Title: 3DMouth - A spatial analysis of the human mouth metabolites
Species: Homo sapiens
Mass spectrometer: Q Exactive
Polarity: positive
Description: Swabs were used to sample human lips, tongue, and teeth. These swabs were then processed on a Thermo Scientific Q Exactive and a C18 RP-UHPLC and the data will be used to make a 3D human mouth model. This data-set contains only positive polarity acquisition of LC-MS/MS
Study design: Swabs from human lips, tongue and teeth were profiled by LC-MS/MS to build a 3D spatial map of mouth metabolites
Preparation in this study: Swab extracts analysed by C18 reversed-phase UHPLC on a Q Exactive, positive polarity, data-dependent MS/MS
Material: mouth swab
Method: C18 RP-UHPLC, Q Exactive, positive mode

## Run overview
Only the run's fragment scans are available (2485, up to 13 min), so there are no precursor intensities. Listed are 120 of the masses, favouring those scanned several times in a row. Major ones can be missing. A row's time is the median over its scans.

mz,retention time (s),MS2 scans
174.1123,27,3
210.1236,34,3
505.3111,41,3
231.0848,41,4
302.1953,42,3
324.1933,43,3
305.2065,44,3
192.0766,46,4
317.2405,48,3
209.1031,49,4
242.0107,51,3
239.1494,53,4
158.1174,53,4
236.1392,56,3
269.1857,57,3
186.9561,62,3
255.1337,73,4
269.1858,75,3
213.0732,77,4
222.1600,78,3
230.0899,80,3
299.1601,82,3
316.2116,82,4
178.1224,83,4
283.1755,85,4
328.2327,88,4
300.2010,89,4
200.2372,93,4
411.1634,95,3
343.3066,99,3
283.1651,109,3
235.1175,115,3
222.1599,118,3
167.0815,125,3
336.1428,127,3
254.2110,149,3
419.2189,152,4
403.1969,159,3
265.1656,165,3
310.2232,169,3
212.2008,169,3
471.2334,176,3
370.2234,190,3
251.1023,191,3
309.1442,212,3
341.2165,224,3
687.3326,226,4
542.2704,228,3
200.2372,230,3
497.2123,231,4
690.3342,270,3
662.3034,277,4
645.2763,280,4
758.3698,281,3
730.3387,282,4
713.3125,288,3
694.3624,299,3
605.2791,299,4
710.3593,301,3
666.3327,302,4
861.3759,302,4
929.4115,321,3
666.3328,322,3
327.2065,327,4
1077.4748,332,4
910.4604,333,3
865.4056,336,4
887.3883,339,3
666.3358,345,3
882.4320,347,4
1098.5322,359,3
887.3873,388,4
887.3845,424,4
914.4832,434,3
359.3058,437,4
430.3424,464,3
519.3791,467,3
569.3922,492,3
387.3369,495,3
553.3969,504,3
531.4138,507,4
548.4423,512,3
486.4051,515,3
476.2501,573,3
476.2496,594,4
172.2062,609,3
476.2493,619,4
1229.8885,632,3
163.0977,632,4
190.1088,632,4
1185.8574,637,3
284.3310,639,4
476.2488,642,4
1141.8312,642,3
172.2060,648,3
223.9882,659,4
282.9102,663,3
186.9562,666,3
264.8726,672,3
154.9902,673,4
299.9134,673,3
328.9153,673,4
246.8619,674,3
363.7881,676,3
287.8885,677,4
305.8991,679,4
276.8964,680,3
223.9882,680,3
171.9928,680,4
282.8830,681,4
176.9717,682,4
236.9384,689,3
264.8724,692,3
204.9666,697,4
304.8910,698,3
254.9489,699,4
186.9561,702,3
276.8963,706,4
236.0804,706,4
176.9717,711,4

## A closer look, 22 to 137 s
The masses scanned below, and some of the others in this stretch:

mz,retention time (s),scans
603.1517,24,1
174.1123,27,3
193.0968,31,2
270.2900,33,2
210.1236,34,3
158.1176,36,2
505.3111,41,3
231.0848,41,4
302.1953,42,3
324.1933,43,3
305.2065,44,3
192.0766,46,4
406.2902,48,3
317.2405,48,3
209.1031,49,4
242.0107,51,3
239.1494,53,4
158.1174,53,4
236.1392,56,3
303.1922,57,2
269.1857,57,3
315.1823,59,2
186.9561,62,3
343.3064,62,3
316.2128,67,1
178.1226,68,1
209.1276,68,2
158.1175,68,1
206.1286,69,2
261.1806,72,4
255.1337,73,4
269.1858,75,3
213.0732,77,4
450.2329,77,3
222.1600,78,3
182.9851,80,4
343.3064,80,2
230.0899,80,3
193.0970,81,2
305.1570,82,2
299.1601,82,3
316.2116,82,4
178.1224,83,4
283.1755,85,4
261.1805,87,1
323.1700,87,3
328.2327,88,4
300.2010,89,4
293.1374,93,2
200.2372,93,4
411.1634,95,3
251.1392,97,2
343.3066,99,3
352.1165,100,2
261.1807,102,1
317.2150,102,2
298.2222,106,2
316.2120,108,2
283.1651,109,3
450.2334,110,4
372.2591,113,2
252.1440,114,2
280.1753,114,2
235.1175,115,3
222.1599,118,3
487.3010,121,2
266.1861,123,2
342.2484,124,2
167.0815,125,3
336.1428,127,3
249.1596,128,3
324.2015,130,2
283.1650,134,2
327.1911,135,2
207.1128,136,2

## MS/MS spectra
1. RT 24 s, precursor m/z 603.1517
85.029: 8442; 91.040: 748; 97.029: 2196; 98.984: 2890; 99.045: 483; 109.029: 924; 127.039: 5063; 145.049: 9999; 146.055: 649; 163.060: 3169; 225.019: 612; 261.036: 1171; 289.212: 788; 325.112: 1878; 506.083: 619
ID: Best ion formula, uncertain: C30H28NaO12+. The call may need more than this one scan. Estimated probability 0.63.
Peak assignments:
- 85.029 C4H5O2+
- 91.040 C3H7O3+
- 97.029 C5H5O2+
- 99.045 C5H7O2+
- 109.029 C6H5O2+
- 127.039 C6H7O3+
- 145.049 C6H9O4+
- 163.060 C6H11O5+

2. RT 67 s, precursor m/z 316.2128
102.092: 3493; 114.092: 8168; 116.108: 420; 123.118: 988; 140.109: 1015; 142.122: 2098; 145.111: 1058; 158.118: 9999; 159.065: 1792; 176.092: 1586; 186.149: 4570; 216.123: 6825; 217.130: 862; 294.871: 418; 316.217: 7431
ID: Candidate ion formulas, none certain: C16H30NO5+, score 0.63. If right, neutral C16H29NO5, [M+H]+. If C16H30NO5+: fragments: 216.123 C10H18NO4+, 186.149 C10H20NO2+, 176.092 C7H14NO4+, 159.065 C7H11O4+, 158.118 C8H16NO2+, 142.122 C8H16NO+, 140.109 C8H14NO+, 123.118 C9H15+, 116.108 C6H14NO+, 114.092 C6H12NO+, 102.092 C5H12NO+.

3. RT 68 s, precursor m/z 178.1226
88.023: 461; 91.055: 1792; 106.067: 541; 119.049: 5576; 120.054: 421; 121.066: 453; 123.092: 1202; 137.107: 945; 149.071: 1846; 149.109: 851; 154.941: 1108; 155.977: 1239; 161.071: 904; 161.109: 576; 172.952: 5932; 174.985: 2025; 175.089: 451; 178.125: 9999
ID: Ion formula C11H16NO+; adduct and structure open.

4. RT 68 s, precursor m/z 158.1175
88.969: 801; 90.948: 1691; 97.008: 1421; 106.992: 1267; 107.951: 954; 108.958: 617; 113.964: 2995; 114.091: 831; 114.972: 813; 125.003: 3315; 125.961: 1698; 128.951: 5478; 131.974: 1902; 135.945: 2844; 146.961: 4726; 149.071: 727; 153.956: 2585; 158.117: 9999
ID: Best ion formula, uncertain: C8H16NO2+. This ion alone may not settle the call. Some main peaks are unassigned, so the spectrum may be mixed.

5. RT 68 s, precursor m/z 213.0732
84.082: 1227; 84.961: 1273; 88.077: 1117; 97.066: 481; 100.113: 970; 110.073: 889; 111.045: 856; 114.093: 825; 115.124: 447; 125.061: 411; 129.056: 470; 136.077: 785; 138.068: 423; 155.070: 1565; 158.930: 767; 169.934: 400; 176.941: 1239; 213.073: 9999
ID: Unknown.

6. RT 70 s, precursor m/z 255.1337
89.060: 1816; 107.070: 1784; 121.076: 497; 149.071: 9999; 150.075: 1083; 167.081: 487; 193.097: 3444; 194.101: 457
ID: Tentatively Cc1ccc(NC(=O)OCCOCCO)cc1N or a related isomer (C12H18N2O4, [M+H]+). Estimated probability 0.51.
Peak assignments:
- 89.060 C4H9O2+
- 107.070 C4H11O3+
- 121.076 C7H9N2+
- 149.071 C8H9N2O+
- 167.081 C8H11N2O2+
- 193.097 C10H13N2O2+
Chance of each structure for C12H18N2O4 [M+H]+:
- Cc1ccc(NC(=O)OCCOCCO)cc1N, p=39%
- Cc1ccc(N)cc1NC(=O)OCCOCCO, p=21%
- Cc1c(N)cccc1NC(=O)OCCOCCO, p=15%
- none of these, p=25%

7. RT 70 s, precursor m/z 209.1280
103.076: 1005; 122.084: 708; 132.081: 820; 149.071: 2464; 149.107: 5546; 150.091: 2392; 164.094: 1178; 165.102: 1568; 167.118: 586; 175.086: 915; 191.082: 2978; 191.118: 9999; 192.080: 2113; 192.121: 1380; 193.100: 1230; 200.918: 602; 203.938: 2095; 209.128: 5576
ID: Best ion formula, uncertain: C11H17N2O2+. Estimated probability 0.59.
Peak assignments:
- 103.076 C5H11O2+
- 132.081 C9H10N+
- 149.071 C8H9N2O+
- 149.107 C9H13N2+
- 150.091 C9H12NO+
- 165.102 C9H13N2O+
- 167.118 C9H15N2O+
- 175.086 C10H11N2O+
- 191.118 C11H15N2O+
- 209.128 C11H17N2O2+ precursor

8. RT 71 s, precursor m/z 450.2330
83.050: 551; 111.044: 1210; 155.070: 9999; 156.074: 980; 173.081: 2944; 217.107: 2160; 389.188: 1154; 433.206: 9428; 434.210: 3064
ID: Likely 1,4,7,14,17,20-hexaoxacyclohexacosane-8,13,21,26-tetrone, O=C1CCCCC(=O)OCCOCCOC(=O)CCCCC(=O)OCCOCCO1 (C20H32O10, [M+NH4]+). Estimated probability 0.74. Class: Carboxylic acids and derivatives.
Peak assignments:
- 83.050 C5H7O+
- 111.044 C6H7O2+
- 217.107 C10H17O5+
- 433.206 C20H33O10+
Chance of each structure for C20H32O10 [M+NH4]+:
- 1,4,7,14,17,20-hexaoxacyclohexacosane-8,13,21,26-tetrone, O=C1CCCCC(=O)OCCOCCOC(=O)CCCCC(=O)OCCOCCO1, p=74%
- none of these, p=26%

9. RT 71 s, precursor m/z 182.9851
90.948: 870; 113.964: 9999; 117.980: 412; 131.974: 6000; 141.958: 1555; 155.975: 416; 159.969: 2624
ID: Likely inorganic or metal-containing ion. Estimated probability 0.80.

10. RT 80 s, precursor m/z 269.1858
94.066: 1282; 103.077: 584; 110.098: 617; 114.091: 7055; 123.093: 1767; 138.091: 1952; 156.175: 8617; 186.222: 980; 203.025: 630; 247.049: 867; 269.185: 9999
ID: Ion formula C14H25N2O3+; adduct and structure open. Estimated probability 0.96.
Peak assignments:
- 94.066 C6H8N+
- 103.077 C5H11O2+
- 110.098 C7H12N+
- 114.091 C6H12NO+
- 123.093 C7H11N2+
- 138.091 C8H12NO+
- 156.175 C10H22N+
- 269.185 C14H25N2O3+ precursor

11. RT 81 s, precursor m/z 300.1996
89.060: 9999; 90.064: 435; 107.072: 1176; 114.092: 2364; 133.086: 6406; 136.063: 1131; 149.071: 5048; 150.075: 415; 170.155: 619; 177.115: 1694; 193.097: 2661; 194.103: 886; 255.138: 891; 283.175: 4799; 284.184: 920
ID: Ion formula C12H30NO7+; adduct and structure open. Estimated probability 0.94.
Peak assignments:
- 89.060 C4H9O2+
- 107.072 C4H11O3+
- 133.086 C6H13O3+
- 170.155 C10H20NO+
- 283.175 C12H27O7+

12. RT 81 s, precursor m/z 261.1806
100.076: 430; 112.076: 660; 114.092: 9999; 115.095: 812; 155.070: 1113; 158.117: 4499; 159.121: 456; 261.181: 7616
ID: Likely formula C12H24N2O4 ([M+H]+, ion C12H25N2O4+). Estimated probability 0.97.
Peak assignments:
- 100.076 C5H10NO+
- 112.076 C6H10NO+
- 114.092 C6H12NO+
- 158.117 C8H16NO2+
- 261.181 C12H25N2O4+ precursor
Chance of each structure for C12H24N2O4 [M+H]+:
- [O-][N+]1(CCOCCN2CCOCC2)CCOCC1 (in silico), p=12%
- none of these, p=88%

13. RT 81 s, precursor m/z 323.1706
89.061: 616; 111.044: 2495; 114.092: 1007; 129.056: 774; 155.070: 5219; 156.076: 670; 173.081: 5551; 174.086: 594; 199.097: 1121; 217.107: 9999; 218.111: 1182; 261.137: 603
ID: Ion formula C14H27O8+; adduct and structure open. Estimated probability 0.98. Class: Fatty Acyls.
Peak assignments:
- 89.061 C4H9O2+
- 111.044 C6H7O2+
- 129.056 C6H9O3+
- 217.107 C10H17O5+

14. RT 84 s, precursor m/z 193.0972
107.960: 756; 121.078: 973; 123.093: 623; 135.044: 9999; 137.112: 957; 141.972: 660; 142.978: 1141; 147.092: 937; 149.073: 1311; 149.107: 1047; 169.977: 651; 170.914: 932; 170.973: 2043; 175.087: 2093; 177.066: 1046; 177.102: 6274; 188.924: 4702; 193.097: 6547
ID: Ion formula C10H13N2O2+; adduct and structure open. Estimated probability 0.97.
Peak assignments:
- 121.078 C7H9N2+
- 123.093 C7H11N2+
- 135.044 C8H7O2+
- 147.092 C9H11N2+
- 149.073 C8H9N2O+
- 149.107 C9H13N2+
- 175.087 C10H11N2O+
- 177.066 C9H9N2O2+
- 193.097 C10H13N2O2+ precursor

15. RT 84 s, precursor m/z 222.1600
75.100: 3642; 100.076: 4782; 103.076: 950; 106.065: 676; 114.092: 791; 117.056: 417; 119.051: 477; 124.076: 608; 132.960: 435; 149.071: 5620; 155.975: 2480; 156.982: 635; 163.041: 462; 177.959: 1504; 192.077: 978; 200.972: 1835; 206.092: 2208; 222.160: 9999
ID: Likely formula C12H19N3O ([M+H]+, ion C12H20N3O+). Estimated probability 0.94.
Peak assignments:
- 100.076 C5H10NO+
- 106.065 C7H8N+
- 114.092 C6H12NO+
- 119.051 C8H7O+
- 124.076 C7H10NO+
- 149.071 C8H9N2O+
- 222.160 C12H20N3O+ precursor

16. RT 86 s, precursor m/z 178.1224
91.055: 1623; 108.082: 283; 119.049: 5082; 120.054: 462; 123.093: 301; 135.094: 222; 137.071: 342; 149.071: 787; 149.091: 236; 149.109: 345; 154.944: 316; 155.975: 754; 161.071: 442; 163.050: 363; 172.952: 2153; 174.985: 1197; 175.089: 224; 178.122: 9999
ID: Ion formula C11H16NO+; adduct and structure open. Estimated probability 1.00.
Peak assignments:
- 91.055 C7H7+
- 108.082 C7H10N+
- 119.049 C8H7O+
- 178.122 C11H16NO+ precursor

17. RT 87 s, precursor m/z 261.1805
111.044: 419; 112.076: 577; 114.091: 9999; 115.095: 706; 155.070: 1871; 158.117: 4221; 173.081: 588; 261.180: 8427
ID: Likely formula C12H24N2O4 ([M+H]+, ion C12H25N2O4+). Estimated probability 0.97.
Peak assignments:
- 111.044 C6H7O2+
- 112.076 C6H10NO+
- 114.091 C6H12NO+
- 158.117 C8H16NO2+
- 261.180 C12H25N2O4+ precursor
Chance of each structure for C12H24N2O4 [M+H]+:
- [O-][N+]1(CCOCCN2CCOCC2)CCOCC1 (in silico), p=12%
- none of these, p=88%

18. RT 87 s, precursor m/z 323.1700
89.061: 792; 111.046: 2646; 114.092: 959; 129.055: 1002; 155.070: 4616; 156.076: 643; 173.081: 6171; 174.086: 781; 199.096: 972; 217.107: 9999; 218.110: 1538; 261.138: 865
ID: Ion formula C14H27O8+; adduct and structure open. Estimated probability 0.98.
Peak assignments:
- 89.061 C4H9O2+
- 111.046 C6H7O2+
- 129.055 C6H9O3+
- 217.107 C10H17O5+

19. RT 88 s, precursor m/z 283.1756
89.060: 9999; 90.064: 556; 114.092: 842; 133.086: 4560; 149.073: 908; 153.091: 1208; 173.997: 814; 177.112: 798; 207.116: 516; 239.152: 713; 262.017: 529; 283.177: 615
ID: Best structure, with high confidence: Hexaethylene glycol, OCCOCCOCCOCCOCCOCCO (C12H26O7, [M+H]+). Estimated probability 0.92. Class: Organooxygen compounds.
Peak assignments:
- 89.060 C4H9O2+
- 133.086 C6H13O3+
- 153.091 C9H13O2+
- 177.112 C8H17O4+
- 283.177 C12H27O7+ precursor
Chance of each structure for C12H26O7 [M+H]+:
- Hexaethylene glycol, OCCOCCOCCOCCOCCOCCO, p=92%
- none of these, p=8%

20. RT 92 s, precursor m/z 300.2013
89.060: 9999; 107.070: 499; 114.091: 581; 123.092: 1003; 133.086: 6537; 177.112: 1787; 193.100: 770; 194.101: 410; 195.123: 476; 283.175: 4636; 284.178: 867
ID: Appears at about the same time as scan 19, and the two masses fit one molecule, C12H26O7, as [M+H]+ there and [M+NH4]+ here. Best structure, with high confidence: Hexaethylene glycol, OCCOCCOCCOCCOCCOCCO (C12H26O7, [M+NH4]+). Estimated probability 0.92. Class: Organooxygen compounds.
Peak assignments:
- 89.060 C4H9O2+
- 107.070 C4H11O3+
- 133.086 C6H13O3+
- 195.123 C8H19O5+
- 283.175 C12H27O7+
Chance of each structure for C12H26O7 [M+NH4]+:
- Hexaethylene glycol, OCCOCCOCCOCCOCCOCCO, p=92%
- none of these, p=8%

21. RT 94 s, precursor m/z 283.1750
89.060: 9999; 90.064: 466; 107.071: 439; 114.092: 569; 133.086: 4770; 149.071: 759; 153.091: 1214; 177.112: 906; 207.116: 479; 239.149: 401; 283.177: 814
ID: Neutral formula C12H26O7 ([M+H]+); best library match Hexaethylene glycol, SMILES OCCOCCOCCOCCOCCOCCO.
Peak assignments:
- 89.060 C4H9O2+
- 133.086 C6H13O3+
- 177.112 C8H17O4+
- 239.149 C10H23O6+
- 283.177 C12H27O7+ precursor

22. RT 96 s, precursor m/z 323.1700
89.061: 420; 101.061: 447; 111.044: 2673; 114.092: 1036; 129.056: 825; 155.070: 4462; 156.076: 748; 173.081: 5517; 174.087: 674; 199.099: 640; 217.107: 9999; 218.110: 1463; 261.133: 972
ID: Ion formula C14H27O8+; adduct and structure open. Estimated probability 0.98. Class: Fatty Acyls.
Peak assignments:
- 89.061 C4H9O2+
- 101.061 C5H9O2+
- 111.044 C6H7O2+
- 129.056 C6H9O3+
- 217.107 C10H17O5+
- 261.133 C12H21O6+

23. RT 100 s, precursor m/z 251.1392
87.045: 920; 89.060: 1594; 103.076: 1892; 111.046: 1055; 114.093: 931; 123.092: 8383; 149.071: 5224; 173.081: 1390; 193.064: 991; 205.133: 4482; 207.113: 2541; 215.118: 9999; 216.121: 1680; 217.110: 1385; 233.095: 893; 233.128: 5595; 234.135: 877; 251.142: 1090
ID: Likely formula C13H18N2O3 ([M+H]+, ion C13H19N2O3+). Estimated probability 0.91.
Peak assignments:
- 87.045 C4H7O2+
- 103.076 C5H11O2+
- 111.046 C6H7O2+
- 114.093 C6H12NO+
- 123.092 C7H11N2+
- 149.071 C8H9N2O+
- 205.133 C12H17N2O+
- 207.113 C11H15N2O2+
- 215.118 C13H15N2O+
- 233.128 C13H17N2O2+
- 251.142 C13H19N2O3+ precursor

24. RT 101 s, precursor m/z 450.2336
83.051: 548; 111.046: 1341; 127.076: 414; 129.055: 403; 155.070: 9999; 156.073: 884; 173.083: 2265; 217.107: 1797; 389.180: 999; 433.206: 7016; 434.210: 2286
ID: Ion formula C20H36NO10+; adduct and structure open. Estimated probability 0.99. Class: Carboxylic acids and derivatives.
Peak assignments:
- 83.051 C5H7O+
- 111.046 C6H7O2+
- 127.076 C7H11O2+
- 129.055 C6H9O3+
- 217.107 C10H17O5+
- 389.180 C18H29O9+
- 433.206 C20H33O10+

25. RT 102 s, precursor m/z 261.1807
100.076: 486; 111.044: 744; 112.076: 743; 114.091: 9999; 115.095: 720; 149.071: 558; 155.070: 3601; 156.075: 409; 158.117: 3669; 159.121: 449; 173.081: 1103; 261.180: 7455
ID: Likely formula C12H24N2O4 ([M+H]+, ion C12H25N2O4+). Estimated probability 0.94.
Peak assignments:
- 100.076 C5H10NO+
- 111.044 C6H7O2+
- 112.076 C6H10NO+
- 114.091 C6H12NO+
- 158.117 C8H16NO2+
- 261.180 C12H25N2O4+ precursor
Chance of each structure for C12H24N2O4 [M+H]+:
- [O-][N+]1(CCOCCN2CCOCC2)CCOCC1 (in silico), p=12%
- none of these, p=88%

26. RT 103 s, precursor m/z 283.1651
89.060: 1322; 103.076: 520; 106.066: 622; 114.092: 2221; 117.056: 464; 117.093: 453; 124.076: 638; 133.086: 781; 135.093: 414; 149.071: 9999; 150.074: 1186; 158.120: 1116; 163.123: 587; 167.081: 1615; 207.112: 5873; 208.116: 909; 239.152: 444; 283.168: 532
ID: Likely formula C14H22N2O4 ([M+H]+, ion C14H23N2O4+). Estimated probability 0.97. Class: Benzene and substituted derivatives.
Peak assignments:
- 103.076 C5H11O2+
- 106.066 C7H8N+
- 114.092 C6H12NO+
- 117.056 C5H9O3+
- 117.093 C6H13O2+
- 124.076 C7H10NO+
- 135.093 C8H11N2+
- 149.071 C8H9N2O+
- 158.120 C8H16NO2+
- 163.123 C10H15N2+
- 167.081 C8H11N2O2+
- 207.112 C11H15N2O2+
- 283.168 C14H23N2O4+ precursor

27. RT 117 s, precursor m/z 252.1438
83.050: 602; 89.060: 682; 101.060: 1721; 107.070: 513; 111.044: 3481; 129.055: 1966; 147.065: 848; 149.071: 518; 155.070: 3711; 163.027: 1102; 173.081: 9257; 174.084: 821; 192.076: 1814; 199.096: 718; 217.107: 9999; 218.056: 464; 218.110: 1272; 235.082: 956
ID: Tentatively 6-[2-(2-hydroxyethoxy)ethoxy]-6-oxohexanoic acid, O=C(O)CCCCC(=O)OCCOCCO or a related isomer (C10H18O6, [M+NH4]+). Estimated probability 0.52.
Peak assignments:
- 83.050 C5H7O+
- 89.060 C4H9O2+
- 101.060 C5H9O2+
- 107.070 C4H11O3+
- 111.044 C6H7O2+
- 129.055 C6H9O3+
- 147.065 C6H11O4+
- 199.096 C10H15O4+
- 217.107 C10H17O5+
Chance of each structure for C10H18O6 [M+NH4]+:
- 6-[2-(2-hydroxyethoxy)ethoxy]-6-oxohexanoic acid, O=C(O)CCCCC(=O)OCCOCCO, p=41%
- bis(2-hydroxyethyl) hexanedioate, O=C(CCCCC(=O)OCCO)OCCO, p=22%
- bis(2-hydroxyethyl) 3-methylpentanedioate, CC(CC(=O)OCCO)CC(=O)OCCO, p=4%
- none of these, p=33%

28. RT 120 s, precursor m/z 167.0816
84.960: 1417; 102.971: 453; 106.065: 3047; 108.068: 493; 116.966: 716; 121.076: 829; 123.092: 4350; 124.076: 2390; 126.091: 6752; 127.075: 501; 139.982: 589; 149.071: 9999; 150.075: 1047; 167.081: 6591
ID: Likely formula C8H10N2O2 ([M+H]+, ion C8H11N2O2+). Estimated probability 0.93.
Peak assignments:
- 106.065 C7H8N+
- 121.076 C7H9N2+
- 123.092 C7H11N2+
- 124.076 C7H10NO+
- 127.075 C7H11O2+
- 149.071 C8H9N2O+
- 167.081 C8H11N2O2+ precursor

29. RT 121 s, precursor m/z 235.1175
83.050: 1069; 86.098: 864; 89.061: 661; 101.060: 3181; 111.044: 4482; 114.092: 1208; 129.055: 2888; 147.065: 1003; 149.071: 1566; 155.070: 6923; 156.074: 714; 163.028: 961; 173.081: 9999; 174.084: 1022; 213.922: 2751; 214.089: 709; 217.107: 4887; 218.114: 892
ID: Appears at about the same time as scan 27, and together they fit one molecule, C10H18O6, as [M+NH4]+ there and [M+H]+ here. The ion is then C10H19O6+.
Peak assignments:
- 83.050 C5H7O+
- 89.061 C4H9O2+
- 101.060 C5H9O2+
- 111.044 C6H7O2+
- 129.055 C6H9O3+
- 147.065 C6H11O4+
- 217.107 C10H17O5+
Chance of each structure for C10H18O6 [M+H]+:
- 6-[2-(2-hydroxyethoxy)ethoxy]-6-oxohexanoic acid, O=C(O)CCCCC(=O)OCCOCCO, p=10%
- bis(2-hydroxyethyl) hexanedioate, O=C(CCCCC(=O)OCCO)OCCO, p=6%
- none of these, p=84%

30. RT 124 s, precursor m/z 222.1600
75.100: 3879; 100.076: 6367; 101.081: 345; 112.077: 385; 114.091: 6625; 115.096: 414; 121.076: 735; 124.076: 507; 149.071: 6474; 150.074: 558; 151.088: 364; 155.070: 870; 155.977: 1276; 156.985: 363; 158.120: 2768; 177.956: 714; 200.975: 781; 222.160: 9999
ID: Likely formula C12H19N3O ([M+H]+, ion C12H20N3O+). Estimated probability 0.97. Class: Benzene and substituted derivatives.
Peak assignments:
- 100.076 C5H10NO+
- 112.077 C6H10NO+
- 114.091 C6H12NO+
- 121.076 C7H9N2+
- 124.076 C7H10NO+
- 149.071 C8H9N2O+
- 151.088 C8H11N2O+
- 222.160 C12H20N3O+ precursor

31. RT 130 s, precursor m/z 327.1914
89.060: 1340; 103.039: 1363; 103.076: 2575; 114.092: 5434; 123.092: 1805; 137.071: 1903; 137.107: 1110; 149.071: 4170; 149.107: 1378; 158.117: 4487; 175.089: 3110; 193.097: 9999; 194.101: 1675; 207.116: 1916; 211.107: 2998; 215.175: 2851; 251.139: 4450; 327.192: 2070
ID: Best ion formula, uncertain: C14H32O6P+. The call may need more than this one scan.

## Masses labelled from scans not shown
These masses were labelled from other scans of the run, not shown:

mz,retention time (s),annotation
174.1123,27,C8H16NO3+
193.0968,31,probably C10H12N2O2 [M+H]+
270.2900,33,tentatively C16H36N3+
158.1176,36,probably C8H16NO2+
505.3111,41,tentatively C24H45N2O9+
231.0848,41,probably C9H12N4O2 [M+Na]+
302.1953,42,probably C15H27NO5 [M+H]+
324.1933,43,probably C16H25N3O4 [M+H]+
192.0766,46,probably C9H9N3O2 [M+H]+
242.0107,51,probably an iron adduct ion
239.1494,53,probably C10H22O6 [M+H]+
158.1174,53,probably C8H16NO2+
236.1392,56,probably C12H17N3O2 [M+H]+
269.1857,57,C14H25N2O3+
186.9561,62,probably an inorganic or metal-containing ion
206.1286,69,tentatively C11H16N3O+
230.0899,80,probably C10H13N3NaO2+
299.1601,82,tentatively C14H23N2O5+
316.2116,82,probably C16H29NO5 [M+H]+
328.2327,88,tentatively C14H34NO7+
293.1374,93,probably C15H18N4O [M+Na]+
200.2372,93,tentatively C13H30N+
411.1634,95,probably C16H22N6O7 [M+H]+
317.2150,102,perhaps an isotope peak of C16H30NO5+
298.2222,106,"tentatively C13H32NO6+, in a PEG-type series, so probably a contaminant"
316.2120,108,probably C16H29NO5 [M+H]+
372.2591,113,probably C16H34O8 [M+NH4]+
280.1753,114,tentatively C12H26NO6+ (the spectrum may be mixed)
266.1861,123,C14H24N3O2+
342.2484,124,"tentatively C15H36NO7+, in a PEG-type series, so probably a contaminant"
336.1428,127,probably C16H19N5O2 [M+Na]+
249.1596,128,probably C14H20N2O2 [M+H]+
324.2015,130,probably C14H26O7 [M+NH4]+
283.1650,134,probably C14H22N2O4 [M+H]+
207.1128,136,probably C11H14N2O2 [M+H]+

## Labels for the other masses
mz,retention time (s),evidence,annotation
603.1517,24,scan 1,tentatively C30H28NaO12+
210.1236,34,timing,probably [M+NH4]+ of the molecule that gives 193.0968 (C10H12N2O2)
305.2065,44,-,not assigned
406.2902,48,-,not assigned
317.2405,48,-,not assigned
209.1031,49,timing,probably [M+NH4]+ of the molecule that gives 192.0766 (C9H9N3O2)
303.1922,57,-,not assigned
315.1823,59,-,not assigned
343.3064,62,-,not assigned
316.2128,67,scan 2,not assigned
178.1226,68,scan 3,probably C11H16NO+
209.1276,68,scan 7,tentatively C11H17N2O2+
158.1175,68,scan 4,tentatively C8H16NO2+ (the spectrum may be mixed)
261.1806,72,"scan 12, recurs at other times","probably C12H24N2O4 [M+H]+ (perhaps background, or a peak's tail)"
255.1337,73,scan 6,"tentatively Cc1ccc(NC(=O)OCCOCCO)cc1N or an isomer, C12H18N2O4 [M+H]+"
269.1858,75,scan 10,C14H25N2O3+
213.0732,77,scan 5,not assigned
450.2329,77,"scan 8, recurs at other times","likely 1,4,7,14,17,20-hexaoxacyclohexacosane-8,13,21,26-tetrone, C20H32O10 [M+NH4]+, usually a lab contaminant (perhaps background, or a peak's tail)"
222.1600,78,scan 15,probably C12H19N3O [M+H]+
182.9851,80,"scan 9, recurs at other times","probably an inorganic or metal-containing ion (perhaps background, or a peak's tail)"
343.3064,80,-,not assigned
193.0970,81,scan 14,C10H13N2O2+
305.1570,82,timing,"probably [M+Na]+ of the molecule that gives 283.1755 (Hexaethylene glycol), usually a lab contaminant"
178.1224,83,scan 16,C11H16NO+
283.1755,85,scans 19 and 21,"Hexaethylene glycol, C12H26O7 [M+H]+, usually a lab contaminant"
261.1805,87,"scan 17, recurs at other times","probably C12H24N2O4 [M+H]+ (perhaps background, or a peak's tail)"
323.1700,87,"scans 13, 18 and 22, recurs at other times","C14H27O8+ (perhaps background, or a peak's tail)"
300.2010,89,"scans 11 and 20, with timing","probably [M+NH4]+ of the molecule that gives 283.1755 (Hexaethylene glycol), usually a lab contaminant"
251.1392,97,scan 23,probably C13H18N2O3 [M+H]+
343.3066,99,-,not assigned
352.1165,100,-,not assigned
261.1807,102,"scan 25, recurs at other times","probably C12H24N2O4 [M+H]+ (perhaps background, or a peak's tail)"
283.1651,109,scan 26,probably C14H22N2O4 [M+H]+
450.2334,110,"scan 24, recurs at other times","C20H36NO10+ (perhaps background, or a peak's tail)"
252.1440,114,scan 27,"tentatively 6-[2-(2-hydroxyethoxy)ethoxy]-6-oxohexanoic acid or an isomer, C10H18O6 [M+NH4]+, usually a lab contaminant"
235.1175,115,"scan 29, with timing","probably [M+H]+ of the molecule that gives 252.1440 (C10H18O6), usually a lab contaminant"
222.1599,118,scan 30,probably C12H19N3O [M+H]+
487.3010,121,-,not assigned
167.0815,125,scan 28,probably C8H10N2O2 [M+H]+
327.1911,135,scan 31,tentatively C14H32O6P+

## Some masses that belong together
- At 31 s, 2 masses probably come from one molecule, C10H12N2O2: 193.0968 [M+H]+ and 210.1236 [M+NH4]+.
- At 46 s, 2 masses probably come from one molecule, C9H9N3O2: 192.0766 [M+H]+ and 209.1031 [M+NH4]+.
- At 85 s, 3 masses probably come from one molecule, Hexaethylene glycol (C12H26O7), usually a lab contaminant: 283.1755 [M+H]+, 305.1570 [M+Na]+ and 300.2010 [M+NH4]+.
- At 114 s, 2 masses probably come from one molecule, tentatively 6-[2-(2-hydroxyethoxy)ethoxy]-6-oxohexanoic acid or an isomer (C10H18O6), usually a lab contaminant: 252.1440 [M+NH4]+ and 235.1175 [M+H]+.